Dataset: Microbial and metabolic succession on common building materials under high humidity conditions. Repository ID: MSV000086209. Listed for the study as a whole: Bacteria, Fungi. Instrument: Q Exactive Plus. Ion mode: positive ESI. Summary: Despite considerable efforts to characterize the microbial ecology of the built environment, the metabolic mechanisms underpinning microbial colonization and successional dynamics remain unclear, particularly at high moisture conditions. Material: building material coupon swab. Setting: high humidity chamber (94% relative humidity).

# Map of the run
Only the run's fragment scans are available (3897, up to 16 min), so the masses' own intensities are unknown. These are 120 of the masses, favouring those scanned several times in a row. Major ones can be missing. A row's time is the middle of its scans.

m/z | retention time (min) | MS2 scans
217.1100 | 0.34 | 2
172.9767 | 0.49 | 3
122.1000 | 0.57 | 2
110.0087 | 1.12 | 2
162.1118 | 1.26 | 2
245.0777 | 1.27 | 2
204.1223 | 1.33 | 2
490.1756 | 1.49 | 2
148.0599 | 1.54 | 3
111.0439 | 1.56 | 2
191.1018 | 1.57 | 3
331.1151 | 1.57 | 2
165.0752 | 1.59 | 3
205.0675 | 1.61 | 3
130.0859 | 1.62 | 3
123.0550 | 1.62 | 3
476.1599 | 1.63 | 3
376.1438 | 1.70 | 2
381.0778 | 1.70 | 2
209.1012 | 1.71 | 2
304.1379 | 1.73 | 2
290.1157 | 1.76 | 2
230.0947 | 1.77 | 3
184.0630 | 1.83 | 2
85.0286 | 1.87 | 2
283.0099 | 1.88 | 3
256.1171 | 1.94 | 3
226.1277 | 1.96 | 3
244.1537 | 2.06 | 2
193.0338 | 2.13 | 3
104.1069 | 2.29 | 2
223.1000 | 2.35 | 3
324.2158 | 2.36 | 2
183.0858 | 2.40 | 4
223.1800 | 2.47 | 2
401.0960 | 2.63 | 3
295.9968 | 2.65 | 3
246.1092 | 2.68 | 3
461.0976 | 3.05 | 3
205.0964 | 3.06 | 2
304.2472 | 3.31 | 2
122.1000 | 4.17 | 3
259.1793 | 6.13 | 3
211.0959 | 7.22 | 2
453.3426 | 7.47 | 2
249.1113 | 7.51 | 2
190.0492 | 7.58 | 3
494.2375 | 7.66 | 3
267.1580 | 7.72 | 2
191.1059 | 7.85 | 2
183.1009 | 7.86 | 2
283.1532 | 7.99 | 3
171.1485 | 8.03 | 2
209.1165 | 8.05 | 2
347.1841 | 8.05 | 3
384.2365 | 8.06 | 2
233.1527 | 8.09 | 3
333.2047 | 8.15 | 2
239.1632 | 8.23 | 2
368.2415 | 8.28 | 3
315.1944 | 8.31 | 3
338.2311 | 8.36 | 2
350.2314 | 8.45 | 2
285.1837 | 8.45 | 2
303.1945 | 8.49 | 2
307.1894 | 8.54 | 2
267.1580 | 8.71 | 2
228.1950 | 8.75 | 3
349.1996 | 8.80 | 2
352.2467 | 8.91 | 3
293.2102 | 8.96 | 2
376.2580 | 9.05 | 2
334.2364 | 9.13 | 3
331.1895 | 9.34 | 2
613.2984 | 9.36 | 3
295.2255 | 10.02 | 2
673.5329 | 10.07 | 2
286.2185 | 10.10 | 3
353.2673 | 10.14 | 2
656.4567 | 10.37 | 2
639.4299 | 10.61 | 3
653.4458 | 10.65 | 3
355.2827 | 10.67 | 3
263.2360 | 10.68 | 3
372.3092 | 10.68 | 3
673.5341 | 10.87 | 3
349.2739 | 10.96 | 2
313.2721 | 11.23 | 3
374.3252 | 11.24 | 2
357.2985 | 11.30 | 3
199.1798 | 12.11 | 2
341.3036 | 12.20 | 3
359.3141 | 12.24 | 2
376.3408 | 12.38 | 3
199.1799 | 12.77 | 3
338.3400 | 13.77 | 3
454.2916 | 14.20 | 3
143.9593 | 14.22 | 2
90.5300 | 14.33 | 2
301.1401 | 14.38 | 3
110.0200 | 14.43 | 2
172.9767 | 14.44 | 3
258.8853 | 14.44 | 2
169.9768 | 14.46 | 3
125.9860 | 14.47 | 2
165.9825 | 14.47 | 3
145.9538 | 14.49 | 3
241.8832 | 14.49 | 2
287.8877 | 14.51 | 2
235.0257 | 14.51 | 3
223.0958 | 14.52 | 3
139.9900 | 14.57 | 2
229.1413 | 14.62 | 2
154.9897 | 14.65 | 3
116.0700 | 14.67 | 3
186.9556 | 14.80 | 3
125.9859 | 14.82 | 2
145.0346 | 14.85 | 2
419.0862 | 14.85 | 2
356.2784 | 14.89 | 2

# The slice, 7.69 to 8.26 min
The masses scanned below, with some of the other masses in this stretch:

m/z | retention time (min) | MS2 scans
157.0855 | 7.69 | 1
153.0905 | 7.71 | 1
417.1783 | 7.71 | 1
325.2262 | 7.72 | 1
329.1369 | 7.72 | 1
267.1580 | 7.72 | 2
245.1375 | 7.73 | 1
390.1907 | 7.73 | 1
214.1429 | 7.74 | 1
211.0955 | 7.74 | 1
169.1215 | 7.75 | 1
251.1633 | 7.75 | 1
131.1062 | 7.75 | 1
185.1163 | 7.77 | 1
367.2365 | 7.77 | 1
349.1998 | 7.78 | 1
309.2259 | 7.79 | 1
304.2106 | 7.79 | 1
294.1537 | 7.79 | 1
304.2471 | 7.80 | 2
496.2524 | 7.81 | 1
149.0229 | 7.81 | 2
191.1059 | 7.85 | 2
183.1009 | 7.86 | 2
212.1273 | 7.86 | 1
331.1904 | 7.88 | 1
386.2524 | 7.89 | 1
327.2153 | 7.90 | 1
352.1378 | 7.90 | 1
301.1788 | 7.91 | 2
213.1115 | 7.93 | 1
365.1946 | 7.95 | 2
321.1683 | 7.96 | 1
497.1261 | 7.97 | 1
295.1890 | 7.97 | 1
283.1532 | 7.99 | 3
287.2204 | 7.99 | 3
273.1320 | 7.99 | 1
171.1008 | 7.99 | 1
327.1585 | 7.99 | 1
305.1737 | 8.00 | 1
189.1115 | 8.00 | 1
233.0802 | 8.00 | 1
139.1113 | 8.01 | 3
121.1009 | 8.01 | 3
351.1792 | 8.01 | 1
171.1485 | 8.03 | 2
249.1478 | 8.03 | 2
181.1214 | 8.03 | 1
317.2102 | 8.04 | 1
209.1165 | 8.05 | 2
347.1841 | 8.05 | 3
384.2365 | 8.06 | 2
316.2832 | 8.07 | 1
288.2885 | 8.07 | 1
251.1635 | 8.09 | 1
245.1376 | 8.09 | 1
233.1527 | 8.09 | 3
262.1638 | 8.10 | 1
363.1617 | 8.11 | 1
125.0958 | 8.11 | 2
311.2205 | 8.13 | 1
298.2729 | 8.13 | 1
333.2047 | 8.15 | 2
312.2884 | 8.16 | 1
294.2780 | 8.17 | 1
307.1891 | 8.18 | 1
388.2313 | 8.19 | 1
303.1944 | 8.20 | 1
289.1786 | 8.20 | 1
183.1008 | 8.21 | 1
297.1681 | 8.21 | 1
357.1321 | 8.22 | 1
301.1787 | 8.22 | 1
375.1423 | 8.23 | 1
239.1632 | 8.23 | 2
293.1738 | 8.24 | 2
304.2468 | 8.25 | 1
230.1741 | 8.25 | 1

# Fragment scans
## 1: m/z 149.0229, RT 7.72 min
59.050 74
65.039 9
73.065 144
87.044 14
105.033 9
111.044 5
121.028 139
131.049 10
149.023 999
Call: Mass differences fit CO to 121.028. Ion formula C8H5O3+; adduct and structure open. A better scan would help confirm this.

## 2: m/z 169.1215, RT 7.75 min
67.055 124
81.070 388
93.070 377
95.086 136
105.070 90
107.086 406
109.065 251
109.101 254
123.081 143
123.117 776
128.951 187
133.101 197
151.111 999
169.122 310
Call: Likely formula C10H16O2 ([M+H]+, ion C10H17O2+). Estimated probability 0.95.

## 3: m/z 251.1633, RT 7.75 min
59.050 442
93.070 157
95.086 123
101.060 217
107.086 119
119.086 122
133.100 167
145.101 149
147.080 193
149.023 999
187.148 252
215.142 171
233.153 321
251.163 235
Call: Mass differences fit H2O to 233.153, 2 H2O to 215.142, CH2O2 + H2O to 187.148. Likely formula C15H22O3 ([M+H]+, ion C15H23O3+). Estimated probability 0.89.

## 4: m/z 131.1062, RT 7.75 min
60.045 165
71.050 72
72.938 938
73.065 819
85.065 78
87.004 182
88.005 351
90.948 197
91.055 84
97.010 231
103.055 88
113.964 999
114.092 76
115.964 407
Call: Fragments: 85.065 C5H9O+, 73.065 C4H9O+. Likely formula C7H14O2 ([M+H]+, ion C7H15O2+). Some main peaks are unassigned, so the spectrum may be mixed.

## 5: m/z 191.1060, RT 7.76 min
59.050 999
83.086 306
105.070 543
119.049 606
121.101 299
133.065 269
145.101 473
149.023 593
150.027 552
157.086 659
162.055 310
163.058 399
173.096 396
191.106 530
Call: Fragments: 145.101 C11H13+, 119.049 C8H7O+, 105.070 C8H9+, 59.050 C3H7O+. Ion formula C12H15O2+; adduct and structure open. Estimated probability 0.98.

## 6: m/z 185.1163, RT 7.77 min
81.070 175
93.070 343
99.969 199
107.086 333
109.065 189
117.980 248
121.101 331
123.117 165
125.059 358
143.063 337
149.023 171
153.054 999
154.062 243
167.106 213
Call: Mass differences fit H2O to 167.106, CH2O2 + H2O to 121.101. Fragment formulas: 125.059 C7H9O2+, 121.101 C9H13+, 107.086 C8H11+, 93.070 C7H9+. Likely formula C10H16O3 ([M+H]+, ion C10H17O3+).

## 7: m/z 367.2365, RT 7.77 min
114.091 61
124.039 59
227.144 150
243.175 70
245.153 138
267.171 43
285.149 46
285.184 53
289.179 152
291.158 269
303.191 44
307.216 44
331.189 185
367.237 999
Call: Mass differences fit C2H4O2 to 307.216. Tentative composition C23H31N2O2+. A better scan would help confirm this.

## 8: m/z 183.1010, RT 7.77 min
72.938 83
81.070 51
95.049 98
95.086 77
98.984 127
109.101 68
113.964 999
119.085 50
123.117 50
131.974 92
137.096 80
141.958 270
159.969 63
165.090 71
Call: Assigned ions: 137.096 C9H13O+, 95.086 C7H11+, 95.049 C6H7O+. Tentative composition C10H15O3+. Some main peaks are unassigned, so the spectrum may be mixed.

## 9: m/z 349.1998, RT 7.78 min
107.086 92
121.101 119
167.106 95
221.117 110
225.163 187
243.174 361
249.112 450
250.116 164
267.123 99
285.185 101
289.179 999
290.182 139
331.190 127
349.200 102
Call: Assigned ions: 289.179 C18H25O3+, 249.112 C14H17O4+, 243.174 C17H23O+. Ion formula C20H29O5+; adduct and structure open. Estimated probability 1.00.

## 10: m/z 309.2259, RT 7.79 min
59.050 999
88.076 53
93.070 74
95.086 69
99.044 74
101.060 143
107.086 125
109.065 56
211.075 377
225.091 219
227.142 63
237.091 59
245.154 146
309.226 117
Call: Likely formula C15H32O6 ([M+H]+, ion C15H33O6+). Estimated probability 0.74.
Possible structures for C15H32O6 [M+H]+ (probability):
- PPG (5), CC(O)COC(C)COC(C)COC(C)COC(C)CO 0.32
- 1,2,3-Tris((1-ethoxy)ethoxy)propane, CCOC(C)OCC(COC(C)OCC)OC(C)OCC 0.12
- CC(O)COC(C)COCC(C)OCC(C)OCC(C)O 0.05
- something else 0.51

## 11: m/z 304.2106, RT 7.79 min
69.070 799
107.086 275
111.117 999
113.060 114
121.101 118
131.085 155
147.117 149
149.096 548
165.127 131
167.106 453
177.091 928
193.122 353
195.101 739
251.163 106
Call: Likely formula C15H26O5 ([M+NH4]+, ion C15H30NO5+). Estimated probability 0.97.

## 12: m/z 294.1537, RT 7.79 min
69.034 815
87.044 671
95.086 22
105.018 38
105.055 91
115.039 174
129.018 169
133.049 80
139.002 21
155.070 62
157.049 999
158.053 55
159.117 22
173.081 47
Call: Assigned ions: 157.049 C7H9O4+, 129.018 C5H5O4+, 115.039 C5H7O3+, 105.055 C4H9O3+, 87.044 C4H7O2+, 69.034 C4H5O+. Likely formula C12H20O7 ([M+NH4]+, ion C12H24NO7+). Estimated probability 0.97.
Possible structures for C12H20O7 [M+NH4]+ (probability):
- 3R-[3R-(3R-Hydroxybutyryloxy)-butyryloxy)buteric acid, CC(O)CC(=O)OC(C)CC(=O)OC(C)CC(=O)O 0.36
- 2-[3-(4-hydroxybutanoyloxy)butanoyloxy]butanoic acid, CCC(OC(=O)CC(C)OC(=O)CCCO)C(=O)O 0.11
- CCOC(=O)COC(=O)CC(C)OC(=O)CC(C)O 0.04
- something else 0.49

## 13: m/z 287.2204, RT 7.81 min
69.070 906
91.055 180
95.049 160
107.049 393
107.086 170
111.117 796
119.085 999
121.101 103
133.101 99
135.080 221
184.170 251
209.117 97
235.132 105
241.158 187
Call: Likely formula C16H30O4 ([M+H]+, ion C16H31O4+). Estimated probability 0.78.

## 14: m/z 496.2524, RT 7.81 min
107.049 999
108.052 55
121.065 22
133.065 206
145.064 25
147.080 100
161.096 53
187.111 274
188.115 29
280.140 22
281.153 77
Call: Tentatively OCC1OC(OC(CCc2ccc(O)cc2)CC(O)CCc2ccc(O)cc2)C(O)C(O)C1O or a related isomer (C25H34O9, [M+NH4]+). Estimated probability 0.52.

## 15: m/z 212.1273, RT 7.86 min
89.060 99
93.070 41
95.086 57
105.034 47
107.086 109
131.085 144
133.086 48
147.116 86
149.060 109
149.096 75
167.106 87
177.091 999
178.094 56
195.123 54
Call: Assigned product ions: 177.091 C11H13O2+, 167.106 C10H15O2+, 149.096 C10H13O+, 149.060 C9H9O2+, 131.085 C10H11+, 107.086 C8H11+. Ion formula C11H18NO3+; adduct and structure open. Estimated probability 1.00.

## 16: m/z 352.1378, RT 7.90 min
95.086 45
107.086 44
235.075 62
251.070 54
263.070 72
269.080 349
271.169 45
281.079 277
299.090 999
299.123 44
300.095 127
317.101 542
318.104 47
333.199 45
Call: Fragment formulas: 317.101 C17H17O6+, 299.090 C17H15O5+, 269.080 C16H13O4+, 263.070 C17H11O3+. Likely formula C17H18O7 ([M+NH4]+, ion C17H22NO7+). Estimated probability 0.97.
Possible structures for C17H18O7 [M+NH4]+ (probability):
- bis[4-hydroxy-3,5-bis(hydroxymethyl)phenyl]methanone, O=C(c1cc(CO)c(O)c(CO)c1)c1cc(CO)c(O)c(CO)c1 0.13
- something else 0.87

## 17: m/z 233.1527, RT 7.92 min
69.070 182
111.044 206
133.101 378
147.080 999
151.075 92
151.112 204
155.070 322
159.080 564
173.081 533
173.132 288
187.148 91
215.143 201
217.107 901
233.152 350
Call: Assigned product ions: 159.080 C11H11O+, 147.080 C10H11O+, 133.101 C10H13+. Ion formula C15H21O2+; adduct and structure open. Estimated probability 1.00.

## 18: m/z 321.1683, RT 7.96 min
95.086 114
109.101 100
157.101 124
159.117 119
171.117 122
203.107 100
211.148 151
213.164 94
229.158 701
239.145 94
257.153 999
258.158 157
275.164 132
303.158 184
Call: Fragments: 303.158 C18H23O4+, 257.153 C17H21O2+, 229.158 C16H21O+, 211.148 C16H19+. Likely formula C18H24O5 ([M+H]+, ion C18H25O5+). Estimated probability 0.93.

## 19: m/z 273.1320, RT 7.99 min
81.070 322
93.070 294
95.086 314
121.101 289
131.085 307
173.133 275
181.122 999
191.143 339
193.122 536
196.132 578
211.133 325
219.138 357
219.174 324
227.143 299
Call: Mass differences fit C6H12O6 to 93.070. Tentative composition C13H21O6+. Estimated probability 0.61.

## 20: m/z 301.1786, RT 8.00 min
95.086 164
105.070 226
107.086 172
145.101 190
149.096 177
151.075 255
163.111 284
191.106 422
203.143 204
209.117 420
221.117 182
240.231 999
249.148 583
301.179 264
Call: Tentative composition C19H25O3+. Estimated probability 0.86.
Possible structures for C19H24O3 [M+H]+ (probability):
- adrenosterone, CC12CC(=O)C3C(CCC4=CC(=O)CCC43C)C1CCC2=O 0.10
- CC12CC(=O)C3C(CCC4CC(=O)C=CC43C)C1CCC2=O 0.07
- CC12CCC3C(CCC4CC(=O)C=CC43C=O)C1CCC2=O 0.06
- CC12CCC3C(C(=O)C=C4CCCCC43C=O)C1CCC2=O 0.03
- something else 0.74

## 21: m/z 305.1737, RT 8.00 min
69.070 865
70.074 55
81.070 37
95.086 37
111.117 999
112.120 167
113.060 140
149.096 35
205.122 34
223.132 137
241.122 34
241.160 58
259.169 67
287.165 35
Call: Ion formula C18H25O4+; adduct and structure open. Estimated probability 0.99.

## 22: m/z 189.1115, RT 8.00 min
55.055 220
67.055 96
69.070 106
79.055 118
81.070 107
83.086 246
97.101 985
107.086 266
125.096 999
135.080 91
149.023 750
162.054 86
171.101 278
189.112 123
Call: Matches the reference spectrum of Azelaic acid. Formula C9H16O4, ion [M+H]+, structure O=C(O)CCCCCCCC(=O)O. In shorthand, FA 9:1;O2. No standard was run, so an isomer is possible.

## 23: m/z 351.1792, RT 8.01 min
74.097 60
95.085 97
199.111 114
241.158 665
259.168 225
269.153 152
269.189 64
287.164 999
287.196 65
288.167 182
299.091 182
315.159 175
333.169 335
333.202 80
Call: Likely formula C19H26O6 ([M+H]+, ion C19H27O6+). Estimated probability 0.95.

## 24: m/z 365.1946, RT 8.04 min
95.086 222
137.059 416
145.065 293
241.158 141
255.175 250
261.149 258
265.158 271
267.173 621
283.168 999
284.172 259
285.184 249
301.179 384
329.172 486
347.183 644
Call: Likely formula C20H28O6 ([M+H]+, ion C20H29O6+). Estimated probability 0.92.

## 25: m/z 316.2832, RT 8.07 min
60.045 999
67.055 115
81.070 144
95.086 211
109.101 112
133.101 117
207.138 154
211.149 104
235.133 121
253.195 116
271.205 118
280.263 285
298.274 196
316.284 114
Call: Ion formula C18H38NO3+; adduct and structure open. Estimated probability 0.98.

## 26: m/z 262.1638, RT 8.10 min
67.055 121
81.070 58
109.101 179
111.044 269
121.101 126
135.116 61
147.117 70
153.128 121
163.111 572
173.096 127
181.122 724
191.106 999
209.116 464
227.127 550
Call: Assigned ions: 227.127 C12H19O4+, 191.106 C12H15O2+, 181.122 C11H17O2+, 163.111 C11H15O+. Likely formula C12H20O5 ([M+NH4]+, ion C12H24NO5+). Estimated probability 0.97.

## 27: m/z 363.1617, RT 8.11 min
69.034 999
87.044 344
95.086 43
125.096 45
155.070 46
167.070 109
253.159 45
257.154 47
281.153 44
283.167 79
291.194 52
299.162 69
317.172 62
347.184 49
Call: Likely formula C16H26O9 ([M+H]+, ion C16H27O9+). Estimated probability 0.91.
Possible structures for C16H26O9 [M+H]+ (probability):
- CC(O)CC(=O)OC(C)CC(=O)OC(C)CC(=O)OC(C)CC(=O)O 0.49
- something else 0.51

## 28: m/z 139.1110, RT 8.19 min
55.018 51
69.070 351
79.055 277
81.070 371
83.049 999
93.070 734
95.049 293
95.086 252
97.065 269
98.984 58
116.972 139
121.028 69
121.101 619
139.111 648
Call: Ion formula C9H15O+; adduct and structure open. Estimated probability 1.00.

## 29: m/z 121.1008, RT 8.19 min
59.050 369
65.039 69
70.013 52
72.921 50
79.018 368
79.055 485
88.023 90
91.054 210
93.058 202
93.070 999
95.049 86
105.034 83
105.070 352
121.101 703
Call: Fragment formulas: 105.070 C8H9+, 93.070 C7H9+, 91.054 C7H7+, 79.055 C6H7+, 65.039 C5H5+. Ion formula C9H13+; adduct and structure open. Estimated probability 0.97.

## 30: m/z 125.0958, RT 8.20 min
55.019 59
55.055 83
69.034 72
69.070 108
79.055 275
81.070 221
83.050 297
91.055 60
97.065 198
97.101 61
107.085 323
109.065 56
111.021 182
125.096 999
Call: Fragment formulas: 107.085 C8H11+, 83.050 C5H7O+, 79.055 C6H7+. Ion formula C8H13O+; adduct and structure open. Estimated probability 1.00.

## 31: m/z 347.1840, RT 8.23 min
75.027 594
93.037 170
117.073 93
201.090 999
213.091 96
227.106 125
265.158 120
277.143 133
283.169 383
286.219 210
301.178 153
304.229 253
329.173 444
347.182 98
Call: Peaks explained: 329.173 C20H25O4+, 301.178 C19H25O3+, 283.169 C19H23O2+, 201.090 C13H13O2+. Likely formula C20H26O5 ([M+H]+, ion C20H27O5+). Estimated probability 0.92. Class: Prenol lipids.
Possible structures for C20H26O5 [M+H]+ (probability):
- CC(O)(CO)c1ccc2c(c1)C(=O)CC1C(C)(C(=O)O)CCCC21C 0.10
- something else 0.90

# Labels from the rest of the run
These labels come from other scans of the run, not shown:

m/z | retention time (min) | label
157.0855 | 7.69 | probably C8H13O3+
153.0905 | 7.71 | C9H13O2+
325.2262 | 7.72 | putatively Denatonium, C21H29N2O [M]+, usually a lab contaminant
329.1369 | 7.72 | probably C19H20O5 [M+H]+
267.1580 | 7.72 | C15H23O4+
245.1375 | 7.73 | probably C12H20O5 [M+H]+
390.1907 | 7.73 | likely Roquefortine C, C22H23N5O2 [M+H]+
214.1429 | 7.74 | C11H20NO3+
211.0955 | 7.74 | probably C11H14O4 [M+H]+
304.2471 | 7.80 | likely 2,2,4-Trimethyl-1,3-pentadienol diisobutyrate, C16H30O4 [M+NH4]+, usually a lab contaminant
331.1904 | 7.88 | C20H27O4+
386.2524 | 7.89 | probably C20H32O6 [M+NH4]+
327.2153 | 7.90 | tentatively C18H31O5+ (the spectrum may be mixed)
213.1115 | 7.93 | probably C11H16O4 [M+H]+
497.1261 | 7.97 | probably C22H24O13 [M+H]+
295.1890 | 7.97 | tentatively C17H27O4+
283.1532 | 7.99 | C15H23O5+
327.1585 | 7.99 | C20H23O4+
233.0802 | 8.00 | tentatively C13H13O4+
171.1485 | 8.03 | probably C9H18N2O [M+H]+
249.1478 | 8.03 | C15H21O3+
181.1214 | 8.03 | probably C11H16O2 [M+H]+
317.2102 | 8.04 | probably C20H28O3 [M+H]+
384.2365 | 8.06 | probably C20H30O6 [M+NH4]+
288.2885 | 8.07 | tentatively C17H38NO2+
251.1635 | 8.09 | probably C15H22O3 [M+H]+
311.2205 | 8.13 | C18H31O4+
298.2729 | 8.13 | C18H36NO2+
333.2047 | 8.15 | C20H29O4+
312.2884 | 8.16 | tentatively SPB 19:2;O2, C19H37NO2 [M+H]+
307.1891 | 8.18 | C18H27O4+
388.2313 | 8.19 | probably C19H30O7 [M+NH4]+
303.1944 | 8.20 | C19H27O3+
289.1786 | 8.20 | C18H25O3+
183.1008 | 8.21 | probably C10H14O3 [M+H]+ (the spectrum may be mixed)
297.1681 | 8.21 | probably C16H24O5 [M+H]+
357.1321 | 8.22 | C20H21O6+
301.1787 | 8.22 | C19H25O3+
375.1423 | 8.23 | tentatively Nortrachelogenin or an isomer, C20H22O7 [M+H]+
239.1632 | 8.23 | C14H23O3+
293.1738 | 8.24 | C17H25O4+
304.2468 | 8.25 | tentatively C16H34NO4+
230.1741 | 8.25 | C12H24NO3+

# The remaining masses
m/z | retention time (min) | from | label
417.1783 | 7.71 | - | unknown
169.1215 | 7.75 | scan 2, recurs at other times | probably C10H16O2 [M+H]+ (perhaps background, or a peak's tail)
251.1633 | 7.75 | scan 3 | probably C15H22O3 [M+H]+
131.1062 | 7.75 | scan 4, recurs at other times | probably C7H14O2 [M+H]+ (the spectrum may be mixed) (perhaps background, or a peak's tail)
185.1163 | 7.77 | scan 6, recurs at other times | probably C10H16O3 [M+H]+ (perhaps background, or a peak's tail)
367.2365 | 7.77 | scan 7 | tentatively C23H31N2O2+
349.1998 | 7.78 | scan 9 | C20H29O5+
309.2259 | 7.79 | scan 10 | probably C15H32O6 [M+H]+
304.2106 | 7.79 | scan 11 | probably C15H26O5 [M+NH4]+
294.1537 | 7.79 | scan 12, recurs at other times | probably C12H20O7 [M+NH4]+ (perhaps background, or a peak's tail)
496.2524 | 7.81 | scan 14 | tentatively OCC1OC(OC(CCc2ccc(O)cc2)CC(O)CCc2ccc(O)cc2)C(O)C(O)C1O or an isomer, C25H34O9 [M+NH4]+
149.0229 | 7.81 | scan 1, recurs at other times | probably C8H5O3+ (perhaps background, or a peak's tail)
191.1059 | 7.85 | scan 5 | C12H15O2+
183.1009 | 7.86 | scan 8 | tentatively C10H15O3+ (the spectrum may be mixed)
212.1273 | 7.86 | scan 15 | C11H18NO3+
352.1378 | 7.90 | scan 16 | probably C17H18O7 [M+NH4]+
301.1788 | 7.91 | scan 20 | tentatively C19H25O3+
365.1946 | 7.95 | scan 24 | probably C20H28O6 [M+H]+
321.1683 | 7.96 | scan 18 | probably C18H24O5 [M+H]+
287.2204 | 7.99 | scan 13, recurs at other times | probably C16H30O4 [M+H]+ (perhaps background, or a peak's tail)
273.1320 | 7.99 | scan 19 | tentatively C13H21O6+
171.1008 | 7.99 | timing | probably [M+H-H2O]+ of the molecule that gives 189.1115 (putatively Azelaic acid)
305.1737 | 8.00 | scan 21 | C18H25O4+
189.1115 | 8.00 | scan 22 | putatively Azelaic acid, C9H16O4 [M+H]+
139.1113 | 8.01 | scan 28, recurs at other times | C9H15O+ (perhaps background, or a peak's tail)
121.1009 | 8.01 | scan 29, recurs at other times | C9H13+ (perhaps background, or a peak's tail)
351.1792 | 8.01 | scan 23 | probably C19H26O6 [M+H]+
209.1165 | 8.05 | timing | probably [M+H-2H2O]+ of the molecule that gives 262.1638 (C12H20O5)
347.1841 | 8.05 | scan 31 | probably C20H26O5 [M+H]+
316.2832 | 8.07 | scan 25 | C18H38NO3+
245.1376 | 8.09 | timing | probably [M+H]+ of the molecule that gives 262.1638 (C12H20O5)
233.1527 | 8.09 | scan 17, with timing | probably [M+H-H2O]+ of the molecule that gives 251.1635 (C15H22O3)
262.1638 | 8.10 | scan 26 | probably C12H20O5 [M+NH4]+
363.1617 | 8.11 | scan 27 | probably C16H26O9 [M+H]+
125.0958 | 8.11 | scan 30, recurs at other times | C8H13O+ (perhaps background, or a peak's tail)
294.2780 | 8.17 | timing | probably [M+H-H2O]+ of the molecule that gives 312.2884 (tentatively SPB 19:2;O2)

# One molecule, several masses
- At 8.00 min, 2 masses probably come from one molecule, putatively Azelaic acid (C9H16O4): 189.1115 [M+H]+ and 171.1008 [M+H-H2O]+.
- At 8.09 min, 2 masses probably come from one molecule, C15H22O3: 251.1635 [M+H]+ and 233.1527 [M+H-H2O]+.
- At 8.10 min, 3 masses probably come from one molecule, C12H20O5: 262.1638 [M+NH4]+, 245.1376 [M+H]+ and 209.1165 [M+H-2H2O]+.
- At 8.16 min, 2 masses probably come from one molecule, tentatively SPB 19:2;O2 (C19H37NO2): 312.2884 [M+H]+ and 294.2780 [M+H-H2O]+.